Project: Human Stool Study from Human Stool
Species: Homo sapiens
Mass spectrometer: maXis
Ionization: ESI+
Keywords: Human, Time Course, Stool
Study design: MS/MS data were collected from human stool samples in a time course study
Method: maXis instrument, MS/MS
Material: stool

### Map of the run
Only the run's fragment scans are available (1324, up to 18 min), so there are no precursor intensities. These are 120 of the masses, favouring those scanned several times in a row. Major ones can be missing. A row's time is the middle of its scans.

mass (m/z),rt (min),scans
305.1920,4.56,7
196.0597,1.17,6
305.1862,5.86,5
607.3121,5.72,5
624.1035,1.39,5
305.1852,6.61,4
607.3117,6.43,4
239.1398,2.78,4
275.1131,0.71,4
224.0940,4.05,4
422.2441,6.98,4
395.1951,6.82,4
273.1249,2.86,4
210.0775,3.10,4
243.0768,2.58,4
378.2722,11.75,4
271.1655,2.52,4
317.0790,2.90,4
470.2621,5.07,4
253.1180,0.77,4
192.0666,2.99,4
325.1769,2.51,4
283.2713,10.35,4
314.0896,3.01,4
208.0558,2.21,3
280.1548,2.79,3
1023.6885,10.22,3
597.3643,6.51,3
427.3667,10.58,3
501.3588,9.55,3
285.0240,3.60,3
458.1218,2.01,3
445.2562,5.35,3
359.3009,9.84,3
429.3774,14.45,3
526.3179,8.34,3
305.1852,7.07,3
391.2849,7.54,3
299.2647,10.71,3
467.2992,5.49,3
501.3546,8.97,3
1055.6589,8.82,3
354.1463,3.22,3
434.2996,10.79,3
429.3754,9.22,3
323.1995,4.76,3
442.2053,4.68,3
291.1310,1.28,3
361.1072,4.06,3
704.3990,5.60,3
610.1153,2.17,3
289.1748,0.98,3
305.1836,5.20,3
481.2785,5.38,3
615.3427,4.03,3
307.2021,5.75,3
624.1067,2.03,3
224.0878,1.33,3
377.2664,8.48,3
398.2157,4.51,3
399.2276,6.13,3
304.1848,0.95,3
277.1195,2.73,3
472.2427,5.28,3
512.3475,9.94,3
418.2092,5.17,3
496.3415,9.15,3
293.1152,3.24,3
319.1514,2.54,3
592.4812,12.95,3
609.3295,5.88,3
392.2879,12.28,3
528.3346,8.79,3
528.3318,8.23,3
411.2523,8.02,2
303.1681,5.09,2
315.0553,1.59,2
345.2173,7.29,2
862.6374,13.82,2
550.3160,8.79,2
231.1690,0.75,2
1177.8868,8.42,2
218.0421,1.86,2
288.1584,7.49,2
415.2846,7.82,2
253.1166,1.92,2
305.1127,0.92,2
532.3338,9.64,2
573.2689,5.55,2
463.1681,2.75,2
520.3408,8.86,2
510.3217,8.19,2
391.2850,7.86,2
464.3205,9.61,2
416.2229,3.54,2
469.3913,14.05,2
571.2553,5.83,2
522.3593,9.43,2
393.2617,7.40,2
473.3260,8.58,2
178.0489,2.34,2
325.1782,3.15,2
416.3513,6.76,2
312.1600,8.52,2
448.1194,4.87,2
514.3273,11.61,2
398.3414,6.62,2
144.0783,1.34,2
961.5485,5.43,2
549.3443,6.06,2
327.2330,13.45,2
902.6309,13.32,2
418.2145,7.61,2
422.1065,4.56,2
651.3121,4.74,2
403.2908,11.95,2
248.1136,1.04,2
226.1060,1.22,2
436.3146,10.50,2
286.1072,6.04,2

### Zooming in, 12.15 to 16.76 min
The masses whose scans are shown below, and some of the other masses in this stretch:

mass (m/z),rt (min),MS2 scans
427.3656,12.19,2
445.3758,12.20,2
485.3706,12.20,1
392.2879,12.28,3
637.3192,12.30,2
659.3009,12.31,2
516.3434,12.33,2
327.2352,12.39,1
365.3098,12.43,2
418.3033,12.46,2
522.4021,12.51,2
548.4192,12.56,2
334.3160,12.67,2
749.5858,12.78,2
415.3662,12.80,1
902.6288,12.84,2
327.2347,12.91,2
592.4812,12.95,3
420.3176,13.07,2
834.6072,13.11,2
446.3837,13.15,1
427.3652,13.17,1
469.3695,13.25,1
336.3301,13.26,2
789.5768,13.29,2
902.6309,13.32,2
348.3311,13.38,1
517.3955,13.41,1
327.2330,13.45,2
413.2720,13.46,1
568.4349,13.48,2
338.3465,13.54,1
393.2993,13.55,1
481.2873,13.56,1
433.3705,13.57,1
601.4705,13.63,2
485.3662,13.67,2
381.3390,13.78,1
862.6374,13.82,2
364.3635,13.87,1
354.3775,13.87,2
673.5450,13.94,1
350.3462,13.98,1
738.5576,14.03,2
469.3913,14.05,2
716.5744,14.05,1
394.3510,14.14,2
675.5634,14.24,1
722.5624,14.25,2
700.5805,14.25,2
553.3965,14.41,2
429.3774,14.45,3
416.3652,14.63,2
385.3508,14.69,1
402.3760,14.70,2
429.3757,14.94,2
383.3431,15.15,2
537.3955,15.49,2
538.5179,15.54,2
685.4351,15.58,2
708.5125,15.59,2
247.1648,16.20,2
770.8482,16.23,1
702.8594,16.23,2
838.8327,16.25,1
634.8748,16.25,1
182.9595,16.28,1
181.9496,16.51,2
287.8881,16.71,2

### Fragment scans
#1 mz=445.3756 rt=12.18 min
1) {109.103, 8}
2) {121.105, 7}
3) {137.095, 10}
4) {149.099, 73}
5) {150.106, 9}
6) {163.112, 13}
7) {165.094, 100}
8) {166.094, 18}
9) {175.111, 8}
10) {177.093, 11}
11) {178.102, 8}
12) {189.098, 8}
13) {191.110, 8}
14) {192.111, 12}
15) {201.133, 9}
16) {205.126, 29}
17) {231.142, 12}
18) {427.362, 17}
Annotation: Losses from the precursor: H2O to 427.362.

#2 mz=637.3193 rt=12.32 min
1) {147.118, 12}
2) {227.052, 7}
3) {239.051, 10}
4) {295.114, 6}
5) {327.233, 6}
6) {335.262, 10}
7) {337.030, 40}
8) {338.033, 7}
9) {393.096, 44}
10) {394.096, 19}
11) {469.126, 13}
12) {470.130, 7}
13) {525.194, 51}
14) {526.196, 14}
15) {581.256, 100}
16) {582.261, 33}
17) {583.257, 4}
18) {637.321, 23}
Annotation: Losses from the precursor: C4H8 to 581.256. Fragments with one fitting formula: 147.118 C11H15+.

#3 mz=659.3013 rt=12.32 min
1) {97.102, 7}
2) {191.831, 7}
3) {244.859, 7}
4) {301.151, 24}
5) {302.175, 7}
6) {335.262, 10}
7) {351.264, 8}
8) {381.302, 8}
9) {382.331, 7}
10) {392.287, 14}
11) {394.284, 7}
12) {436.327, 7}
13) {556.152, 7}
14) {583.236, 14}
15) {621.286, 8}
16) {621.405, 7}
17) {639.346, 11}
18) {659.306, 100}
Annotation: Fragments with one fitting formula: 97.102 C7H13+.

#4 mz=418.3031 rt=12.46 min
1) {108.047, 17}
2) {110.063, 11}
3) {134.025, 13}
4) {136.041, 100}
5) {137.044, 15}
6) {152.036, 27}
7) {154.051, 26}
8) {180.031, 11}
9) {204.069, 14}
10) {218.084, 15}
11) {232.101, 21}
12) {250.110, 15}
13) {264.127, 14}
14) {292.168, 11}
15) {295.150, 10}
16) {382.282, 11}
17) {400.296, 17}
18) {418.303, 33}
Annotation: Losses from the precursor: 2 H2O to 382.282.

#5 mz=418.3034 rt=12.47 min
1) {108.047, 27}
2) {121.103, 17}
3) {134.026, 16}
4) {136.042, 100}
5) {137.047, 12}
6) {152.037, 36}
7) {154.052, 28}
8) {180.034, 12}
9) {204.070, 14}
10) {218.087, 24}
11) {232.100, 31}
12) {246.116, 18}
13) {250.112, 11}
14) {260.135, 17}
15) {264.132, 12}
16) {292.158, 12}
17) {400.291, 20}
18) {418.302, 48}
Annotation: Losses from the precursor: H2O to 400.291.

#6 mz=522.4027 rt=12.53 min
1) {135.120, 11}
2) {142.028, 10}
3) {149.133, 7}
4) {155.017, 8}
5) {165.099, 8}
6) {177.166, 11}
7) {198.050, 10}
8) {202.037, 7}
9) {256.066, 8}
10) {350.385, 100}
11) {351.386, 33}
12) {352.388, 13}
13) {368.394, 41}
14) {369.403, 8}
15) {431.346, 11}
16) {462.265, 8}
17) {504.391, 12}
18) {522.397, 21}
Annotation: Losses from the precursor: H2O to 504.391. Fragments with one fitting formula: 149.133 C11H17+.

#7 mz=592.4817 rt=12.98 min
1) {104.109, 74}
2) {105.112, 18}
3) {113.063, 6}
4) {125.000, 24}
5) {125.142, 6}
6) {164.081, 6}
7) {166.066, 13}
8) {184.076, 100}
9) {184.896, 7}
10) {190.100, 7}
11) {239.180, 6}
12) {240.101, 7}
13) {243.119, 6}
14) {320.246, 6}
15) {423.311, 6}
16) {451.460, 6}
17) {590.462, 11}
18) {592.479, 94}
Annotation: Not annotated.

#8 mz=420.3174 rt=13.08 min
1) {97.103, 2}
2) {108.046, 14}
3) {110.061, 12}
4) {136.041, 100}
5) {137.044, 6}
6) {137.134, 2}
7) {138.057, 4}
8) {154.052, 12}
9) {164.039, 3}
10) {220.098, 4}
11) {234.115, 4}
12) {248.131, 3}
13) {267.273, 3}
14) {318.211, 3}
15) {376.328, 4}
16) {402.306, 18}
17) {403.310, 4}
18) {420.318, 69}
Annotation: Losses from the precursor: H2O to 402.306. Candidate ion formulas, none certain: C22H46NO4S+ 0.09.

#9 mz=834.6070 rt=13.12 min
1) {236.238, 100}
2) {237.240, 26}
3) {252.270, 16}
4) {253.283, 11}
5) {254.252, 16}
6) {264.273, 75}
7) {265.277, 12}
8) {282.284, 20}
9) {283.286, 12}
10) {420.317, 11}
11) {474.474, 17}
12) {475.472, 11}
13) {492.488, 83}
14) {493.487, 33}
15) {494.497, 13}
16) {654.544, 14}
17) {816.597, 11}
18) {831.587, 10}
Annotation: Losses from the precursor: H2O to 816.597, C6H12O6 to 654.544.

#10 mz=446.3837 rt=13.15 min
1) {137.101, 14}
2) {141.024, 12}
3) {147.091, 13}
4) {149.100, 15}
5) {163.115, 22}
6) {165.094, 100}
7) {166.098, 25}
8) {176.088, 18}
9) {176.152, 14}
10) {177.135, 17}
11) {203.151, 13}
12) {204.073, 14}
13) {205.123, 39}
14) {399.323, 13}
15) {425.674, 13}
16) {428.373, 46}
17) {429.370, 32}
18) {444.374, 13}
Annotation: Losses from the precursor: H2O to 428.373.

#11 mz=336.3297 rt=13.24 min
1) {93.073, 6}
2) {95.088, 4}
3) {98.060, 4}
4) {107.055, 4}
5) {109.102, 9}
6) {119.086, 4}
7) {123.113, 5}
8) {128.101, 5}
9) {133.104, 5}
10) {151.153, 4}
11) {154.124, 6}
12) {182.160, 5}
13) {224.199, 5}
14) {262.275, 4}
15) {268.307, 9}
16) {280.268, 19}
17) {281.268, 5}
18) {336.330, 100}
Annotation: Losses from the precursor: C4H8 to 280.268. Fragments with one fitting formula: 119.086 C9H11+, 109.102 C8H13+.

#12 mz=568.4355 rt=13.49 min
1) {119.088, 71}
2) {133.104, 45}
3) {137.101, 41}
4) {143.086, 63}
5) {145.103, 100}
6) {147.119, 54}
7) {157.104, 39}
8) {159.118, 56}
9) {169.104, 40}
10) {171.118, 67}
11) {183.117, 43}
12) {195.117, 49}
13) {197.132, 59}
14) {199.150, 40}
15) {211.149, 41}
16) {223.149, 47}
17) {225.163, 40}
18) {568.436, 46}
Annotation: Fragments with one fitting formula: 143.086 C11H11+.

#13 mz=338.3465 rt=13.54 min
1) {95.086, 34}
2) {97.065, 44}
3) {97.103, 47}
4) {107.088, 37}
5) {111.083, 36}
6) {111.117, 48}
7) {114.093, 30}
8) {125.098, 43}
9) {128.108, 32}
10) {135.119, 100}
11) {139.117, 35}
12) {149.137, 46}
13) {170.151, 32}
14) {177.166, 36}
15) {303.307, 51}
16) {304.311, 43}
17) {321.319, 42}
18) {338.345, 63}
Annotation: Losses from the precursor: NH3 to 321.319, H2O + NH3 to 303.307. Fragments with one fitting formula: 128.108 C7H14NO+, 111.117 C8H15+, 95.086 C7H11+.

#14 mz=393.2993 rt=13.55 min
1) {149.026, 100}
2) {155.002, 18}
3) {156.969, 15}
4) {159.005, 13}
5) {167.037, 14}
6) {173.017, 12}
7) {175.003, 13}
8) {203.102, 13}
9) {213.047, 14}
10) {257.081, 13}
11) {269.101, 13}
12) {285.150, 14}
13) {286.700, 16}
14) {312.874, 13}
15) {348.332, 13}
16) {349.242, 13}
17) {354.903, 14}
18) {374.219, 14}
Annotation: Best ion formula, uncertain: C22H42NaO4+. This scan alone may not settle the call. Much of the strong signal is not assigned to this ion.

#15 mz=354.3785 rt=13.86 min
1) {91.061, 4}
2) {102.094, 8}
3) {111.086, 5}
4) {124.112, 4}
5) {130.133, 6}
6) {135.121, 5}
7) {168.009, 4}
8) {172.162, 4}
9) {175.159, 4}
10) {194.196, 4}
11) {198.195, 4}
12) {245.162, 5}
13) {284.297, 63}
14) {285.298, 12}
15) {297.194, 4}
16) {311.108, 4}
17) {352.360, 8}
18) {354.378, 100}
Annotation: Fragments with one fitting formula: 130.133 C6H16N3+, 124.112 C8H14N+.

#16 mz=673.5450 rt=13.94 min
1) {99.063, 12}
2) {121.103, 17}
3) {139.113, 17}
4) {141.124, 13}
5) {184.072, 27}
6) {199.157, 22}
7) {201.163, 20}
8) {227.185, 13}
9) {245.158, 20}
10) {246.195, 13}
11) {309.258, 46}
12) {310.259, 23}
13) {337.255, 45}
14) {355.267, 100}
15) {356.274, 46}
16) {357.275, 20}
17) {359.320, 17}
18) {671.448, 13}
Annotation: Composition C42H73O6+; not identified further. This scan alone may not settle the call. Much of the strong signal is not assigned to this ion.

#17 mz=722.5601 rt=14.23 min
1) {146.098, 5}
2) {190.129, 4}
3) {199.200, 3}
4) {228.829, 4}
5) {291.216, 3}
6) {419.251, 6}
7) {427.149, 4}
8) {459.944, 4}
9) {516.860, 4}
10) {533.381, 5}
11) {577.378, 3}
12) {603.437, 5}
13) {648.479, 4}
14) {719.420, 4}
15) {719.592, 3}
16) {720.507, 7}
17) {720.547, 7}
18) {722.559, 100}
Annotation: Composition C40H77NNaO8+; not identified further. This ion alone may not settle the call.

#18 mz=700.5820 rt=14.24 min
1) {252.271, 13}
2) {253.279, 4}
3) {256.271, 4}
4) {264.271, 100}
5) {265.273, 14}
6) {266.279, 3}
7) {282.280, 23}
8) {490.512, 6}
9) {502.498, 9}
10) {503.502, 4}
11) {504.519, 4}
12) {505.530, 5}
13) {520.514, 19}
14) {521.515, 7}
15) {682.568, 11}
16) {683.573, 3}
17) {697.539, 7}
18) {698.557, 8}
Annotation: Losses from the precursor: H2O to 682.568, C6H12O6 to 520.514.

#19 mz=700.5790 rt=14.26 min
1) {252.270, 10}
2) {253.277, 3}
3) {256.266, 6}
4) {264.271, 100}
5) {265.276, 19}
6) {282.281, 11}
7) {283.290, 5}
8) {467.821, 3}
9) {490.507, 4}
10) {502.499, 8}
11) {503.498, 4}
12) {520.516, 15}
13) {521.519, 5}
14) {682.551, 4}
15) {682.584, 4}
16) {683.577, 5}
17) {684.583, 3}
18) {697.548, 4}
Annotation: Tentatively the lipid HexCer 34:1;O2 (C40H77NO8, [M+H]+). Much of the strong signal is not assigned to this ion.

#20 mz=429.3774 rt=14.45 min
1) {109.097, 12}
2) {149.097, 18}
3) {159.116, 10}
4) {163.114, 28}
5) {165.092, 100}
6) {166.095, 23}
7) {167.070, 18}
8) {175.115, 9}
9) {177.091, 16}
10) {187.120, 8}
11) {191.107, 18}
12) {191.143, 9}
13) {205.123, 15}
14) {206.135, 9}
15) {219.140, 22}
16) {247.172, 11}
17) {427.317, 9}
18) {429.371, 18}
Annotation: Fragments with one fitting formula: 159.116 C12H15+, 149.097 C10H13O+.

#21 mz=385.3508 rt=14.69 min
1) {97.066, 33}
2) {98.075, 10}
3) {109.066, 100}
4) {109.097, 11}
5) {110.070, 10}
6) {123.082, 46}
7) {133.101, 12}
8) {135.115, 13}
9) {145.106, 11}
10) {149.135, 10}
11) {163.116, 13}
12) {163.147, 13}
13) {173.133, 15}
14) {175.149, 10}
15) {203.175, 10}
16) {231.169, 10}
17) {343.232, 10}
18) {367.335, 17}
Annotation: Fragments with one fitting formula: 133.101 C10H13+, 123.082 C8H11O+, 109.066 C7H9O+.

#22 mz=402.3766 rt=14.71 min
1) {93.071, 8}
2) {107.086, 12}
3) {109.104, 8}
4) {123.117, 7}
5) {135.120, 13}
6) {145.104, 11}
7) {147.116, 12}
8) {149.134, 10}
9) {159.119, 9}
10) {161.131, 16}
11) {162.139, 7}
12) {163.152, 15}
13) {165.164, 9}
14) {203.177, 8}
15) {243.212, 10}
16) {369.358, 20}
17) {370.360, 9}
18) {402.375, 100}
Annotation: Fragments with one fitting formula: 165.164 C12H21+, 123.117 C9H15+, 107.086 C8H11+, 93.071 C7H9+.

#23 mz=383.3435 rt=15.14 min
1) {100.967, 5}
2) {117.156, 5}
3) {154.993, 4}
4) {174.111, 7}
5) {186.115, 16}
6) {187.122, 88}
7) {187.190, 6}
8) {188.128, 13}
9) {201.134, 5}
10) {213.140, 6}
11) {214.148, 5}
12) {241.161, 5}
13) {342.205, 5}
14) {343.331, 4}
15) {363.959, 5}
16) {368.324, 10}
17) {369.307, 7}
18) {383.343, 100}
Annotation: Best ion formula, uncertain: C26H43N2+. This scan alone may not settle the call.
Peak formulas, by exact mass:
187.122: C12H15N2+
383.343: precursor

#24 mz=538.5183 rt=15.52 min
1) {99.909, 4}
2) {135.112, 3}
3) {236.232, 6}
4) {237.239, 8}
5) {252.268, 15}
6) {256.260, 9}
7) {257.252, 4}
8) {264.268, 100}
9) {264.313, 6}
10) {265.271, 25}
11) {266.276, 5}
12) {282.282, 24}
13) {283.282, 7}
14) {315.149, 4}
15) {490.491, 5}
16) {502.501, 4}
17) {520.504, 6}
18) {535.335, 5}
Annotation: Tentatively the lipid Cer 34:1;O2 (C34H67NO3, [M+H]+). This scan alone may not settle the call.
Peak formulas, by exact mass:
252.268: C17H34N+
264.268: C18H34N+
520.504: C34H66NO2+

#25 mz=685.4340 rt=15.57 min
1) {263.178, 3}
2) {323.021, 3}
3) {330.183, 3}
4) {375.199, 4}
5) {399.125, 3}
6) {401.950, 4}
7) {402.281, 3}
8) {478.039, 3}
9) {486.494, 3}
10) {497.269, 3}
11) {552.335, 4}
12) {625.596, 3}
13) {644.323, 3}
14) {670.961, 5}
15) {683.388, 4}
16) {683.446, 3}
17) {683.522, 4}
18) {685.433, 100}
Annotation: Best ion formula, uncertain: C42H63NaO4P+. This ion alone may not settle the call.

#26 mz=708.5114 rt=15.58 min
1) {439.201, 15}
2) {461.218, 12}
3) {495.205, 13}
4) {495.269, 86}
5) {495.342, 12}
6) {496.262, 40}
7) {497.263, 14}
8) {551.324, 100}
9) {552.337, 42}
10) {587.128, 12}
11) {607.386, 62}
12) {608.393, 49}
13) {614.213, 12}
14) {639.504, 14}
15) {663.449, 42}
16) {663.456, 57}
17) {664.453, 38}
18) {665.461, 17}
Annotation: Losses from the precursor: C2H7N to 663.456, C2H7N to 663.449.

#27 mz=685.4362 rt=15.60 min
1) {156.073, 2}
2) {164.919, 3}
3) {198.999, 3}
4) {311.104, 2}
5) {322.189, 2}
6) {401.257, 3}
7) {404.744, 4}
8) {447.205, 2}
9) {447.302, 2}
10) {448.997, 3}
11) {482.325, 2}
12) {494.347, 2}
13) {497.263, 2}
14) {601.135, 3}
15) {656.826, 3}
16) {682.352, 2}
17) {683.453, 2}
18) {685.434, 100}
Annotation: Composition C42H63NaO4P+; not identified further. This ion alone may not settle the call.

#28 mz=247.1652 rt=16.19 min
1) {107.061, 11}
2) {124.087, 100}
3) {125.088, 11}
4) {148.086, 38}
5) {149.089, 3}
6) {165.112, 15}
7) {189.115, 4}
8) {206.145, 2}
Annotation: Best ion formula, uncertain: C12H19N6+. This scan alone may not settle the call.
Peak formulas, by exact mass:
107.061: C6H7N2+
124.087: C6H10N3+
148.086: C8H10N3+
165.112: C8H13N4+

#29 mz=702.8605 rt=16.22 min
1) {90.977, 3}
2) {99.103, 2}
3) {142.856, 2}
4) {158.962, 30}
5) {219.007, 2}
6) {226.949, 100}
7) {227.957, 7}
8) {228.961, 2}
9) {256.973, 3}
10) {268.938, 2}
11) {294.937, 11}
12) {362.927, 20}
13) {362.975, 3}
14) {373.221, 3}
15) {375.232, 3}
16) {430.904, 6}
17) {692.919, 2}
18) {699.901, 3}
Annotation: Likely salt cluster ion.

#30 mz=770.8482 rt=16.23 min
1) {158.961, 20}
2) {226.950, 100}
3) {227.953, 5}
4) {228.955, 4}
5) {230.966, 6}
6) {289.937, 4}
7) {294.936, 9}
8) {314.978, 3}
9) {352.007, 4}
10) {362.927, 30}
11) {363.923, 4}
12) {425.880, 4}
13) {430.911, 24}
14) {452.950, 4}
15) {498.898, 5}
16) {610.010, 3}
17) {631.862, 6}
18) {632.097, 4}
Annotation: Likely salt cluster ion.

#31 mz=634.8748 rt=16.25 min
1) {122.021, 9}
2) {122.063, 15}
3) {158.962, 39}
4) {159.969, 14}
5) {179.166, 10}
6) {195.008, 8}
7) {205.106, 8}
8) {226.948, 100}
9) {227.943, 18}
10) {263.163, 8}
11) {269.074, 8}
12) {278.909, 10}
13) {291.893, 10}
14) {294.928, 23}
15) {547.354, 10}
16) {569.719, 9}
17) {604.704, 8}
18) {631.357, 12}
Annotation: Likely salt cluster ion. This scan alone may not settle the call.

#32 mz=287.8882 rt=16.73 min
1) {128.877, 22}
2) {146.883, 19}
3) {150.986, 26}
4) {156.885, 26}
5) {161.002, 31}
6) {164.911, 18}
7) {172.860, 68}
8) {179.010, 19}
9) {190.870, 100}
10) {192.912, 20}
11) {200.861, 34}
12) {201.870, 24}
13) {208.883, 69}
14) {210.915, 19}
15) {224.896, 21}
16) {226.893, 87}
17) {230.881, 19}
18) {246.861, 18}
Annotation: Likely inorganic or metal-containing ion. This scan alone may not settle the call.

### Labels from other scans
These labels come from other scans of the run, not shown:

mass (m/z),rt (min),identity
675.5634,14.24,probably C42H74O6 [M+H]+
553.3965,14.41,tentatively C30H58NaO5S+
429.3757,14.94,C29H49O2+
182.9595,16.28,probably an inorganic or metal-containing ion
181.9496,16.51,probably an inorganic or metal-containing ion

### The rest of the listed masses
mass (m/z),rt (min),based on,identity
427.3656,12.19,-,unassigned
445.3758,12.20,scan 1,unassigned
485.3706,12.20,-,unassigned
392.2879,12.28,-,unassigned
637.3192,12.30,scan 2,unassigned
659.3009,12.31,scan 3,unassigned
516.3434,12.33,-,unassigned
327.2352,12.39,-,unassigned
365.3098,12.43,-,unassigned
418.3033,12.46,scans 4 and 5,unassigned
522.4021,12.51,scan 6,unassigned
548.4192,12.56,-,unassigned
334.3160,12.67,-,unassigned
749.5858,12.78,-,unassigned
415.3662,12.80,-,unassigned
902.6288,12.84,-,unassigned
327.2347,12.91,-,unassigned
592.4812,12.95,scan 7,unassigned
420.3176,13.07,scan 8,unassigned
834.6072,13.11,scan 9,unassigned
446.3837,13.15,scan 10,unassigned
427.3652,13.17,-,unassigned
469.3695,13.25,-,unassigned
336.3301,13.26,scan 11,unassigned
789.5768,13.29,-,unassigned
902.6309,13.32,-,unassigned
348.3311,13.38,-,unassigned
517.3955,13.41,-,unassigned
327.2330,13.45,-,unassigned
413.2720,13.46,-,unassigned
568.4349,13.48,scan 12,unassigned
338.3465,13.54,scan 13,unassigned
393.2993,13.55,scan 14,tentatively C22H42NaO4+ (the spectrum may be mixed)
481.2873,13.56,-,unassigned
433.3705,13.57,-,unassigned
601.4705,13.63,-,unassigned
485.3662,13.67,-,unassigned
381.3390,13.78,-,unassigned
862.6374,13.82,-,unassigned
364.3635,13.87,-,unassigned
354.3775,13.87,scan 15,unassigned
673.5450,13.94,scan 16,probably C42H73O6+ (the spectrum may be mixed)
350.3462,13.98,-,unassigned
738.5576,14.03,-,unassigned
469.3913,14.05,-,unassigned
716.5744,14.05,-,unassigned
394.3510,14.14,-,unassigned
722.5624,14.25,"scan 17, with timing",probably [M+Na]+ of the molecule that gives 700.5805 (tentatively HexCer 34:1;O2)
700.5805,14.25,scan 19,"tentatively HexCer 34:1;O2, C40H77NO8 [M+H]+ (the spectrum may be mixed)"
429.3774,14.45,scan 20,unassigned
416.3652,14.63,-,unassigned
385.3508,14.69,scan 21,unassigned
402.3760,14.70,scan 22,unassigned
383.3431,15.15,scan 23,tentatively C26H43N2+
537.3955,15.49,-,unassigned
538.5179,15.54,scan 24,"tentatively Cer 34:1;O2, C34H67NO3 [M+H]+"
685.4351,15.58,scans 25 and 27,tentatively C42H63NaO4P+
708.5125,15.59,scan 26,unassigned
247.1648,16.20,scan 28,tentatively C12H19N6+
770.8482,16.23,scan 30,probably a salt cluster ion
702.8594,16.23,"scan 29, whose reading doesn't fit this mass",unassigned
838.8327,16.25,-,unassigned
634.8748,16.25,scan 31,probably a salt cluster ion
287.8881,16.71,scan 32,probably an inorganic or metal-containing ion

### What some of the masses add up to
- At 14.25 min, 2 masses probably come from one molecule, tentatively HexCer 34:1;O2 (C40H77NO8): 700.5805 [M+H]+ and 722.5624 [M+Na]+.